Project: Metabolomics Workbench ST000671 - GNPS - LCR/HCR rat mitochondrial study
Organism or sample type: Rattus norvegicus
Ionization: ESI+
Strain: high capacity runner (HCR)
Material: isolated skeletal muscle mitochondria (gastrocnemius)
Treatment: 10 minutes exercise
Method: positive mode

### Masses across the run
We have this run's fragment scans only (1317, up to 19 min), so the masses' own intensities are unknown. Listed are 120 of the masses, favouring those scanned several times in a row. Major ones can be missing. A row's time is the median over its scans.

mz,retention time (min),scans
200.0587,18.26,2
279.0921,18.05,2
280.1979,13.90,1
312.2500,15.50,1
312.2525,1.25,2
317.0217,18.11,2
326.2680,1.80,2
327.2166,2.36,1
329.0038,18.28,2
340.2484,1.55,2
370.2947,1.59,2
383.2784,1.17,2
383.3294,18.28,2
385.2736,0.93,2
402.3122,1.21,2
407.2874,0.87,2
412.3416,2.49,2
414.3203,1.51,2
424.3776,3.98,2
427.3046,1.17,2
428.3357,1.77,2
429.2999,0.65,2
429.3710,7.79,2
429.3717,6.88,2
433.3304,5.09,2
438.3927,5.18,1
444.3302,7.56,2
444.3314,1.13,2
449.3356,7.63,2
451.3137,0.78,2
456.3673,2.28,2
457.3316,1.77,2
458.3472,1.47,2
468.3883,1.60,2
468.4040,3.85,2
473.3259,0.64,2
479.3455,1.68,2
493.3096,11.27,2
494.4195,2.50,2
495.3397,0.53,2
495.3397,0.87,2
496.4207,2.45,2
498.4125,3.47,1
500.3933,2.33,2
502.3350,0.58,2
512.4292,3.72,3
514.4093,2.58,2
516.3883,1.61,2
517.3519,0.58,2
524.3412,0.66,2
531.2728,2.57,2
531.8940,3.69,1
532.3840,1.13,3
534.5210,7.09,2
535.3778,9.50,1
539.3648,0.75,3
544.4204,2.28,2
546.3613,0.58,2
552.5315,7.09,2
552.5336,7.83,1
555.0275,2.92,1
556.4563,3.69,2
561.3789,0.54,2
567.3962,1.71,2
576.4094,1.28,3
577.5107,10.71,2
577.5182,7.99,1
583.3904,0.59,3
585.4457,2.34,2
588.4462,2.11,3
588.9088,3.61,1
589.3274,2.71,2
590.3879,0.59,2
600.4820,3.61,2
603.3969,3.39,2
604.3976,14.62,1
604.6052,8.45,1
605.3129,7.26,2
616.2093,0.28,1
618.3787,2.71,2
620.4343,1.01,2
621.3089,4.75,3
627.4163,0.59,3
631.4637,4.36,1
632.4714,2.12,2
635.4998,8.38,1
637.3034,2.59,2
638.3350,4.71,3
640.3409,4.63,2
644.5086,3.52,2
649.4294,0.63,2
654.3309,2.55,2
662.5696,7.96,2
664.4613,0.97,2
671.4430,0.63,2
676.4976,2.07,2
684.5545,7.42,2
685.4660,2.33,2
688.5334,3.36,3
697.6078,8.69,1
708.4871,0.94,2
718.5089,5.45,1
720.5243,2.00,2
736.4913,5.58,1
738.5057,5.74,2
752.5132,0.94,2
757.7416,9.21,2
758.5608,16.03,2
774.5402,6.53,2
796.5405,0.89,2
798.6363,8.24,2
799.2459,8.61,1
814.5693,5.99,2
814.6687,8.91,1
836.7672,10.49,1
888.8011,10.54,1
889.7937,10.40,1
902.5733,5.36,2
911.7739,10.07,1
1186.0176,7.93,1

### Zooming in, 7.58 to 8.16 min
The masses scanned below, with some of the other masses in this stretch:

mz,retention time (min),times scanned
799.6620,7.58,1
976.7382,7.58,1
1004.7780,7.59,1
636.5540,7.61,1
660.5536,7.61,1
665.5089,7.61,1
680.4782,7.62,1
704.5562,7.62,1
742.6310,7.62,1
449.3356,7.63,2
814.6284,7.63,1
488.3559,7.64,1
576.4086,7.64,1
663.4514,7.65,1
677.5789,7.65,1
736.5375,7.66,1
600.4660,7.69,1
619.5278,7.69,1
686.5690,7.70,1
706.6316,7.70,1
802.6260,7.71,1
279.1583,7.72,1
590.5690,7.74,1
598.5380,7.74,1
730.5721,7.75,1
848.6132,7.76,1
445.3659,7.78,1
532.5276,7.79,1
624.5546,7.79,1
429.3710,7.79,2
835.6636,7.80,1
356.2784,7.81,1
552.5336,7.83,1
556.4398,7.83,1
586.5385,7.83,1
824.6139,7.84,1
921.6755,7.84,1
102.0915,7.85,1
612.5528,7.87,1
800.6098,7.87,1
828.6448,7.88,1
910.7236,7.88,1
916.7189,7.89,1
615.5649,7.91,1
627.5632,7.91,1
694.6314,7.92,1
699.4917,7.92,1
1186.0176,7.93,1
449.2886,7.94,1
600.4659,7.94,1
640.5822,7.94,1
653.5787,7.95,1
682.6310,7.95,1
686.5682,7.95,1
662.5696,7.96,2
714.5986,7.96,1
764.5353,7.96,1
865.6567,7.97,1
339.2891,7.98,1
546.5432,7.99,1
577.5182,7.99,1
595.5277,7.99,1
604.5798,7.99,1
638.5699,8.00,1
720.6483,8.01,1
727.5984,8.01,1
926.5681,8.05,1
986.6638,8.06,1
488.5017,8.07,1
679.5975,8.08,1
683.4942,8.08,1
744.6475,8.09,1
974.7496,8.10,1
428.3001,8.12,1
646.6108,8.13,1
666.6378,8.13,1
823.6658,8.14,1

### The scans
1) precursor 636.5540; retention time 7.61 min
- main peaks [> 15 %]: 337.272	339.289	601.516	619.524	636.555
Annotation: Lipid: DG 18:1_18:2 (C39H70O5, [M+NH4]+).
Peaks:
m/z 636.555 C39H74NO5+ (precursor)
m/z 601.516 C39H69O4+ loss of H2O + NH3
m/z 339.289 C21H39O3+
m/z 337.272 C21H37O3+

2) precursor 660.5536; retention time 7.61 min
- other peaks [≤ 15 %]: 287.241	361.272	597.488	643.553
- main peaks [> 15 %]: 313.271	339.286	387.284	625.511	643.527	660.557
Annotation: The ion is C41H74NO5+. A better scan would help confirm this.

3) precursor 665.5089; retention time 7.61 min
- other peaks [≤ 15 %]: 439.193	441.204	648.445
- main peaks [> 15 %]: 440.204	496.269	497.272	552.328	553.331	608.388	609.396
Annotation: The ion is C41H70NaO5+. This ion alone may not settle the call.

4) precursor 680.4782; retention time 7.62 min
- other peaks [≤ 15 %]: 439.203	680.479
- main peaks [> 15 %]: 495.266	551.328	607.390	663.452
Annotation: [M+NH4]+ of C42H63O4P, probably Tris(2,4-di-tert-butylphenyl)phosphate, CC(C)(C)c1ccc(OP(=O)(Oc2ccc(C(C)(C)C)cc2C(C)(C)C)Oc2ccc(C(C)(C)C)cc2C(C)(C)C)c(C(C)(C)C)c1. Estimated probability 0.73. Class: Organic phosphoric acids and derivatives.
Possible structures for C42H63O4P [M+NH4]+ (probability):
Tris(2,4-di-tert-butylphenyl)phosphate, CC(C)(C)c1ccc(OP(=O)(Oc2ccc(C(C)(C)C)cc2C(C)(C)C)Oc2ccc(C(C)(C)C)cc2C(C)(C)C)c(C(C)(C)C)c1 73%
tris(3,5-ditert-butylphenyl) phosphate, CC(C)(C)c1cc(OP(=O)(Oc2cc(C(C)(C)C)cc(C(C)(C)C)c2)Oc2cc(C(C)(C)C)cc(C(C)(C)C)c2)cc(C(C)(C)C)c1 4%
not listed 23%
Peaks:
m/z 680.479 C42H67NO4P+ (precursor)
m/z 663.452 C42H64O4P+ loss of NH3
m/z 607.390 C38H56O4P+ loss of C4H11N
m/z 551.328 C34H48O4P+
m/z 495.266 C30H40O4P+
m/z 439.203 C26H32O4P+

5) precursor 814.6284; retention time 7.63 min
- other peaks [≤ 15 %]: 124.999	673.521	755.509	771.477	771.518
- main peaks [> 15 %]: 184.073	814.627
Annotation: [M+H]+ of PC 38:2, C46H88NO8P (rule-based lipid annotation). Only the total of carbons and double bonds is known.
Peaks:
m/z 814.627 C46H89NO8P+ (precursor)
m/z 673.521 C38H74O7P+
m/z 184.073 C5H15NO4P+

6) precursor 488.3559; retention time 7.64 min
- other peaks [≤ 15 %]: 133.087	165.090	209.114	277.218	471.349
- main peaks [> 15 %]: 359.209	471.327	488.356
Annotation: Ion formula probably C26H50NO7+. This spectrum alone may not be enough to confirm it.

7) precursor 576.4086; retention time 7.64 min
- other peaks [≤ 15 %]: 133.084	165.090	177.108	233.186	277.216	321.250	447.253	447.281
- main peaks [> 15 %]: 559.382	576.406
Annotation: Ion C30H58NO9+, likely [M+NH4]+ of C30H54O9; structure open. Estimated probability 0.99. Class: Benzene and substituted derivatives.
Possible structures for C30H54O9 [M+NH4]+ (probability):
Anapoe-X-114, CC(C)(C)CC(C)(C)c1ccc(OCCOCCOCCOCCOCCOCCOCCOCCO)cc1 53%
not listed 47%
Peaks:
m/z 576.406 C30H58NO9+ (precursor)
m/z 559.382 C30H55O9+ loss of NH3
m/z 277.216 C18H29O2+
m/z 165.090 C10H13O2+

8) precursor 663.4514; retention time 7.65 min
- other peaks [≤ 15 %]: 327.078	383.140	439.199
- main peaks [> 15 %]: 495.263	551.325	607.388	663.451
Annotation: Comes out with scan 4, and together they fit one molecule, C42H63O4P, as [M+NH4]+ there and [M+H]+ here. Neutral formula C42H63O4P ([M+H]+); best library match Tris(2,4-di-tert-butylphenyl)phosphate, SMILES CC(C)(C)c1ccc(OP(=O)(Oc2ccc(C(C)(C)C)cc2C(C)(C)C)Oc2ccc(C(C)(C)C)cc2C(C)(C)C)c(C(C)(C)C)c1. Compound class: Organic phosphoric acids and derivatives.
Peaks:
m/z 663.451 C42H64O4P+ (precursor)
m/z 607.388 C38H56O4P+ loss of C4H8
m/z 551.325 C34H48O4P+
m/z 495.263 C30H40O4P+
m/z 383.140 C22H24O4P+

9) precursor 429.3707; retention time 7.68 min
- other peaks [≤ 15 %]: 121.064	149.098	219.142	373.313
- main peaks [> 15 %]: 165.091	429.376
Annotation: Ion formula probably C29H49O2+. Estimated probability 0.87.
Peaks:
m/z 429.376 C29H49O2+ (precursor)
m/z 165.091 C10H13O2+

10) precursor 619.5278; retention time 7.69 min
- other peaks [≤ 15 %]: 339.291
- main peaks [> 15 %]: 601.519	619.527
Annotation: Comes out with scan 1, and the two masses fit one molecule, C39H70O5, as [M+NH4]+ there and [M+H]+ here. That would make the ion C39H71O5+.
Peaks:
m/z 619.527 C39H71O5+ (precursor)
m/z 601.519 C39H69O4+ loss of H2O
m/z 339.291 C21H39O3+

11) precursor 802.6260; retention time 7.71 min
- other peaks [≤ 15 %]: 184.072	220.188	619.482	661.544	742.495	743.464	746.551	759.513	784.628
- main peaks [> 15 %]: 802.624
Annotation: PC 37:1, C45H88NO8P, [M+H]+; phosphatidylcholine by its class-specific fragments. Sum composition; the individual chains are not resolved.
Peaks:
m/z 802.624 C45H89NO8P+ (precursor)
m/z 184.072 C5H15NO4P+

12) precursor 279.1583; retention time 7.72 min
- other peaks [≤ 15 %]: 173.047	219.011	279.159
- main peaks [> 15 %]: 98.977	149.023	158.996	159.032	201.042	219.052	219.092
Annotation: Probably not a sample metabolite as such: calcium adduct ion, CaC10H27N2O4+. Estimated probability 0.73.

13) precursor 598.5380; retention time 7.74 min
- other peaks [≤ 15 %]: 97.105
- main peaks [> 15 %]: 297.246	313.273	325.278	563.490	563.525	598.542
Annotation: The ion is C36H72NO5+. Estimated probability 0.96. Class: Glycerolipids. A better scan would help confirm this.
Peaks:
m/z 598.542 C36H72NO5+ (precursor)
m/z 325.278 C23H35N+•
m/z 313.273 C19H37O3+
m/z 297.246 C21H31N+•

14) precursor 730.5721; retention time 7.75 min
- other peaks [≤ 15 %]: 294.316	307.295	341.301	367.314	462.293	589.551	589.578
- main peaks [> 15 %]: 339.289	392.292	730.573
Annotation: Tentatively the lipid PE O-36:2 (C41H80NO7P, [M+H]+). Estimated probability 0.54.
Peaks:
m/z 730.573 C41H81NO7P+ (precursor)
m/z 589.551 C39H73O3+
m/z 339.289 C21H39O3+
m/z 294.316 C20H40N+

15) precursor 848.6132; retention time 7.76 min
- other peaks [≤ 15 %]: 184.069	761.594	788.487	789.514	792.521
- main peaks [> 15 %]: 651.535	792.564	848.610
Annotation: Ion formula probably C49H87NO8P+.

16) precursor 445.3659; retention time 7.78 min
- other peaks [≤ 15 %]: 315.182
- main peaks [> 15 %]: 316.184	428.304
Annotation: Ion formula probably C29H49O3+. Possibly formed in the source.

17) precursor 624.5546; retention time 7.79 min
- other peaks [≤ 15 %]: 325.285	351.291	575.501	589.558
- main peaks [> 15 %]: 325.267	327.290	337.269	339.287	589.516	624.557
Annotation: Ion C38H74NO5+, likely [M+NH4]+ of C38H70O5; structure open. Estimated probability 0.96. Class: Glycerolipids.
Peaks:
m/z 624.557 C38H74NO5+ (precursor)
m/z 589.516 C38H69O4+ loss of H2O + NH3
m/z 575.501 C37H67O4+
m/z 351.291 C22H39O3+
m/z 339.287 C21H39O3+
m/z 327.290 C20H39O3+

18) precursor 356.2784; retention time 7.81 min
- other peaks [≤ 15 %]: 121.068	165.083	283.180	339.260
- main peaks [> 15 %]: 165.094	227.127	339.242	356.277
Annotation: Ion formula probably C20H38NO4+. A better scan would help confirm this. Estimated probability 0.85.
Peaks:
m/z 356.277 C20H38NO4+ (precursor)
m/z 227.127 C12H19O4+

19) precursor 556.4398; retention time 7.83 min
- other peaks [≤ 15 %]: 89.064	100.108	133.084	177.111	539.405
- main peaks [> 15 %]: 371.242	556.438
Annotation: Ion formula probably C28H62NO9+. This spectrum alone may not be enough to confirm it.

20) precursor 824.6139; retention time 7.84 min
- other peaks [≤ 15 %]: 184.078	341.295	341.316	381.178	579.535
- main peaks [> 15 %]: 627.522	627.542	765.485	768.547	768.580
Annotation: Ion C47H87NO8P+, likely [M+H]+ of C47H86NO8P; structure open.

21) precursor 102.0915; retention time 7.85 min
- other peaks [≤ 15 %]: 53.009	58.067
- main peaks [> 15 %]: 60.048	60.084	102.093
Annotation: Ion formula probably C5H12NO+.

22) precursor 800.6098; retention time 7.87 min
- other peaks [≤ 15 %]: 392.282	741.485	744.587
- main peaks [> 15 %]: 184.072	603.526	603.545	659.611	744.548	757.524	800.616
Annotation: Precursor ion composition C45H87NO8P+; no structure assigned.
Peaks:
m/z 800.616 C45H87NO8P+ (precursor)
m/z 744.587 C42H83NO7P+ loss of C3H4O
m/z 744.548 C41H79NO8P+ loss of C4H8
m/z 659.611 C40H84O4P+
m/z 392.282 C23H38NO4+
m/z 184.072 C5H15NO4P+

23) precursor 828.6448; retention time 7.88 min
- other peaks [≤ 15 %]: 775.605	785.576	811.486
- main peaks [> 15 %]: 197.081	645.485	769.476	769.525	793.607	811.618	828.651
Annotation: Precursor loses NH3 to 811.618, H2O + NH3 to 793.607.

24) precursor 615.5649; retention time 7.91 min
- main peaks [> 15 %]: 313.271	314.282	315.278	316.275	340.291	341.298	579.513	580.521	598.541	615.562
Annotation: Precursor loses NH3 to 598.541. Ranked ion formulas (unconfirmed): C36H75N2O5+ 0.79; C41H75O3+ 0.19. If right, neutral C36H71NO5, [M+NH4]+. If C36H75N2O5+: assigned product ions: 598.541 C36H72NO5+, 315.278 C21H35N2+, 314.282 C22H36N+, 313.271 C19H37O3+.

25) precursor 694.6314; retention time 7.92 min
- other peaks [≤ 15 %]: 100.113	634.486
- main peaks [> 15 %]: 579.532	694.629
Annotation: Ion formula probably C43H84NO5+. Estimated probability 0.70.
Peaks:
m/z 694.629 C43H84NO5+ (precursor)
m/z 579.532 C37H71O4+
m/z 100.113 C6H14N+

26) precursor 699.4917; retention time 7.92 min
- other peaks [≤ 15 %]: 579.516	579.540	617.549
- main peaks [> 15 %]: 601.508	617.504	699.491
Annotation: The ion is C37H73NaO8P+. A better scan would help confirm this.

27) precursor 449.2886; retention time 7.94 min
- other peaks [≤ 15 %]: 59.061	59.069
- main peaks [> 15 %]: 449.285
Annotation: Ion formula probably C24H42NaO6+. This ion alone may not settle the call.

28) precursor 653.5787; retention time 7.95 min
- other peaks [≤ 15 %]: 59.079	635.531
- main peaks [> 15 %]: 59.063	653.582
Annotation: The ion is C39H77N2O5+. This ion alone may not settle the call.

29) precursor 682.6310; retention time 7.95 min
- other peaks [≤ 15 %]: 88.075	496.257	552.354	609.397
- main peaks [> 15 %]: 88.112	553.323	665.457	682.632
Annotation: Ion formula probably C42H84NO5+.

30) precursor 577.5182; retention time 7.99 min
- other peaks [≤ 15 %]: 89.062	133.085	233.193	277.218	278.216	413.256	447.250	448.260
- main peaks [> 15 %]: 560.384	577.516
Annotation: Ion formula probably C37H69O4+. This ion alone may not settle the call.

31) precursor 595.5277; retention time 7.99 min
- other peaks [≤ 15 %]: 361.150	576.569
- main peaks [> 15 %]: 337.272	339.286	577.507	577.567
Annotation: Ion formula probably C37H71O5+. A better scan would help confirm this.

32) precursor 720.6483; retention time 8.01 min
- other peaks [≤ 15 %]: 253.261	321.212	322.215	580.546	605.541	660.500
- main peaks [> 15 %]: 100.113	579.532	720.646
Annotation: Ion formula probably C45H86NO5+. A better scan would help confirm this. Estimated probability 0.77.
Possible structures for C45H85NO5 [M+H]+ (probability):
CCCCCCCCC=CCCCCCCCC(=O)OCC(COCCN(CC)CC)OC(=O)CCCCCCCC=CCCCCCCCC 18%
not listed 82%
Peaks:
m/z 720.646 C45H86NO5+ (precursor)
m/z 579.532 C37H71O4+
m/z 100.113 C6H14N+

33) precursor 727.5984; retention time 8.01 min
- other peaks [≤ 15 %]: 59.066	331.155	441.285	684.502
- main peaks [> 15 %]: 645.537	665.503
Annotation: Ion formula probably C45H79N2O5+. This ion alone may not settle the call.

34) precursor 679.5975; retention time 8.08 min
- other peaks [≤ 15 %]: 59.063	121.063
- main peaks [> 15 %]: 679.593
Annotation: The ion is C41H79N2O5+. This ion alone may not settle the call.

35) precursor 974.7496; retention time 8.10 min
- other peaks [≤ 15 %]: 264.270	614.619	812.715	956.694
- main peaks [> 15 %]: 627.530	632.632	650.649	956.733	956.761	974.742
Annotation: Ion C54H104NO13+, likely [M+H]+ of C54H103NO13; structure open. Estimated probability 0.94. Class: Sphingolipids.
Peaks:
m/z 974.742 C54H104NO13+ (precursor)
m/z 956.733 C54H102NO12+ loss of H2O
m/z 812.715 C52H94NO5+
m/z 632.632 C42H82NO2+
m/z 614.619 C42H80NO+
m/z 264.270 C18H34N+

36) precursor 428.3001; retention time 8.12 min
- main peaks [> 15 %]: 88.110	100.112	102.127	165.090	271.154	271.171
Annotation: Fragments with one fitting formula: 102.127 C6H16N+, 100.112 C6H14N+. Ranked ion formulas (unconfirmed): C23H42NO6+ 0.46.

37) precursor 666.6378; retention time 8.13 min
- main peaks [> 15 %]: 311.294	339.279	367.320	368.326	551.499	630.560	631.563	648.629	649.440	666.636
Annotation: The ion is C42H84NO4+.

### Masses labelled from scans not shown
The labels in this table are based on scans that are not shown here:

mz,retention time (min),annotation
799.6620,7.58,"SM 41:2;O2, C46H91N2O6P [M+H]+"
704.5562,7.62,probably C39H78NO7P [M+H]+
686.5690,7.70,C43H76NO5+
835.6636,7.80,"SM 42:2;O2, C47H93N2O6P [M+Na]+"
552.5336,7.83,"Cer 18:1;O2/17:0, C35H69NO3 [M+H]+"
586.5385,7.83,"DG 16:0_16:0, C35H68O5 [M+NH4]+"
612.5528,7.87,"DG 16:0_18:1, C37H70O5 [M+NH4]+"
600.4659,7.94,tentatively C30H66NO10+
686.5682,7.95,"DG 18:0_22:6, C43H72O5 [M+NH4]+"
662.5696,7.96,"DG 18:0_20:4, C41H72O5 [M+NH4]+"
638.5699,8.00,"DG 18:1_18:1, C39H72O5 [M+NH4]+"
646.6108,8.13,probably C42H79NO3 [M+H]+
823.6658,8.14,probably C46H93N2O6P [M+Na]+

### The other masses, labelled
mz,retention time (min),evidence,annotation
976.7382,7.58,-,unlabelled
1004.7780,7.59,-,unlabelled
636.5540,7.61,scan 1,"DG 18:1_18:2, C39H70O5 [M+NH4]+"
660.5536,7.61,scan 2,probably C41H74NO5+
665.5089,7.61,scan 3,probably C41H70NaO5+
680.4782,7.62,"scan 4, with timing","probably [M+NH4]+ of the molecule that gives 663.4514 (putatively Tris(2,4-di-tert-butylphenyl)phosphate), usually a lab contaminant"
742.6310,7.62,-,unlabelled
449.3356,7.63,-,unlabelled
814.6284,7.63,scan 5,"PC 38:2, C46H88NO8P [M+H]+"
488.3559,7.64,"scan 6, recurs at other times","tentatively C26H50NO7+ (perhaps background, or a peak's tail)"
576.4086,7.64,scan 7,probably C30H54O9 [M+NH4]+
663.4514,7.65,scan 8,"putatively Tris(2,4-di-tert-butylphenyl)phosphate, C42H63O4P [M+H]+, usually a lab contaminant"
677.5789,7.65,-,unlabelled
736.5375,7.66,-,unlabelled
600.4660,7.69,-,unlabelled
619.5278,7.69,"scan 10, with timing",probably [M+H]+ of the molecule that gives 636.5540 (DG 18:1_18:2)
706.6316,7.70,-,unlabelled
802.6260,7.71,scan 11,"PC 37:1, C45H88NO8P [M+H]+"
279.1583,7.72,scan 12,probably a calcium adduct ion
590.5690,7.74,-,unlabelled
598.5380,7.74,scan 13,probably C36H72NO5+
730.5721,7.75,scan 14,"tentatively PE O-36:2, C41H80NO7P [M+H]+"
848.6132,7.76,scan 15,tentatively C49H87NO8P+
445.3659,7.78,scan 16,tentatively C29H49O3+
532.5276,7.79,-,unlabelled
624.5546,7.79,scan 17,probably C38H70O5 [M+NH4]+
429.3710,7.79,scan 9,tentatively C29H49O2+
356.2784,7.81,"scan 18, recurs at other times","tentatively C20H38NO4+ (perhaps background, or a peak's tail)"
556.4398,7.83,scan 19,tentatively C28H62NO9+
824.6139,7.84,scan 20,probably C47H86NO8P [M+H]+
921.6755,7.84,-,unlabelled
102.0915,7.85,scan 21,tentatively C5H12NO+
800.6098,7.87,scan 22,C45H87NO8P+
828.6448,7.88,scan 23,unlabelled
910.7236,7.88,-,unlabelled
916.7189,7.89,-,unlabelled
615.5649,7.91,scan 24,unlabelled
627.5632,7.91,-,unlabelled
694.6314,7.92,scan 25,tentatively C43H84NO5+
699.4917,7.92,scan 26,probably C37H73NaO8P+
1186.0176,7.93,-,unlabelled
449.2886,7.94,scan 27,tentatively C24H42NaO6+
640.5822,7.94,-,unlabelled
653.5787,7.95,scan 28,probably C39H77N2O5+
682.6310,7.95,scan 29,tentatively C42H84NO5+
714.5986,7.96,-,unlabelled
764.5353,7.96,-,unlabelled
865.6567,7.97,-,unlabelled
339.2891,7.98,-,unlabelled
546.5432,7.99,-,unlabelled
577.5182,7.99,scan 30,tentatively C37H69O4+
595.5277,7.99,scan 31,tentatively C37H71O5+
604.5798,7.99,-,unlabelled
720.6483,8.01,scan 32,tentatively C45H86NO5+
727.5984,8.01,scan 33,tentatively C45H79N2O5+
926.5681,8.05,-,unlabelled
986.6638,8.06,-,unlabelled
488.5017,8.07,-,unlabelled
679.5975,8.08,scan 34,probably C41H79N2O5+
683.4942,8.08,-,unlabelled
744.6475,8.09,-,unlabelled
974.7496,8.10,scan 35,probably C54H103NO13 [M+H]+
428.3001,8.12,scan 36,unlabelled
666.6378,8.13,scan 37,probably C42H84NO4+

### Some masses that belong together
- At 7.61 min, 2 masses probably come from one molecule, DG 18:1_18:2 (C39H70O5): 636.5540 [M+NH4]+ and 619.5278 [M+H]+.
- At 7.65 min, 2 masses probably come from one molecule, putatively Tris(2,4-di-tert-butylphenyl)phosphate (C42H63O4P), usually a lab contaminant: 663.4514 [M+H]+ and 680.4782 [M+NH4]+.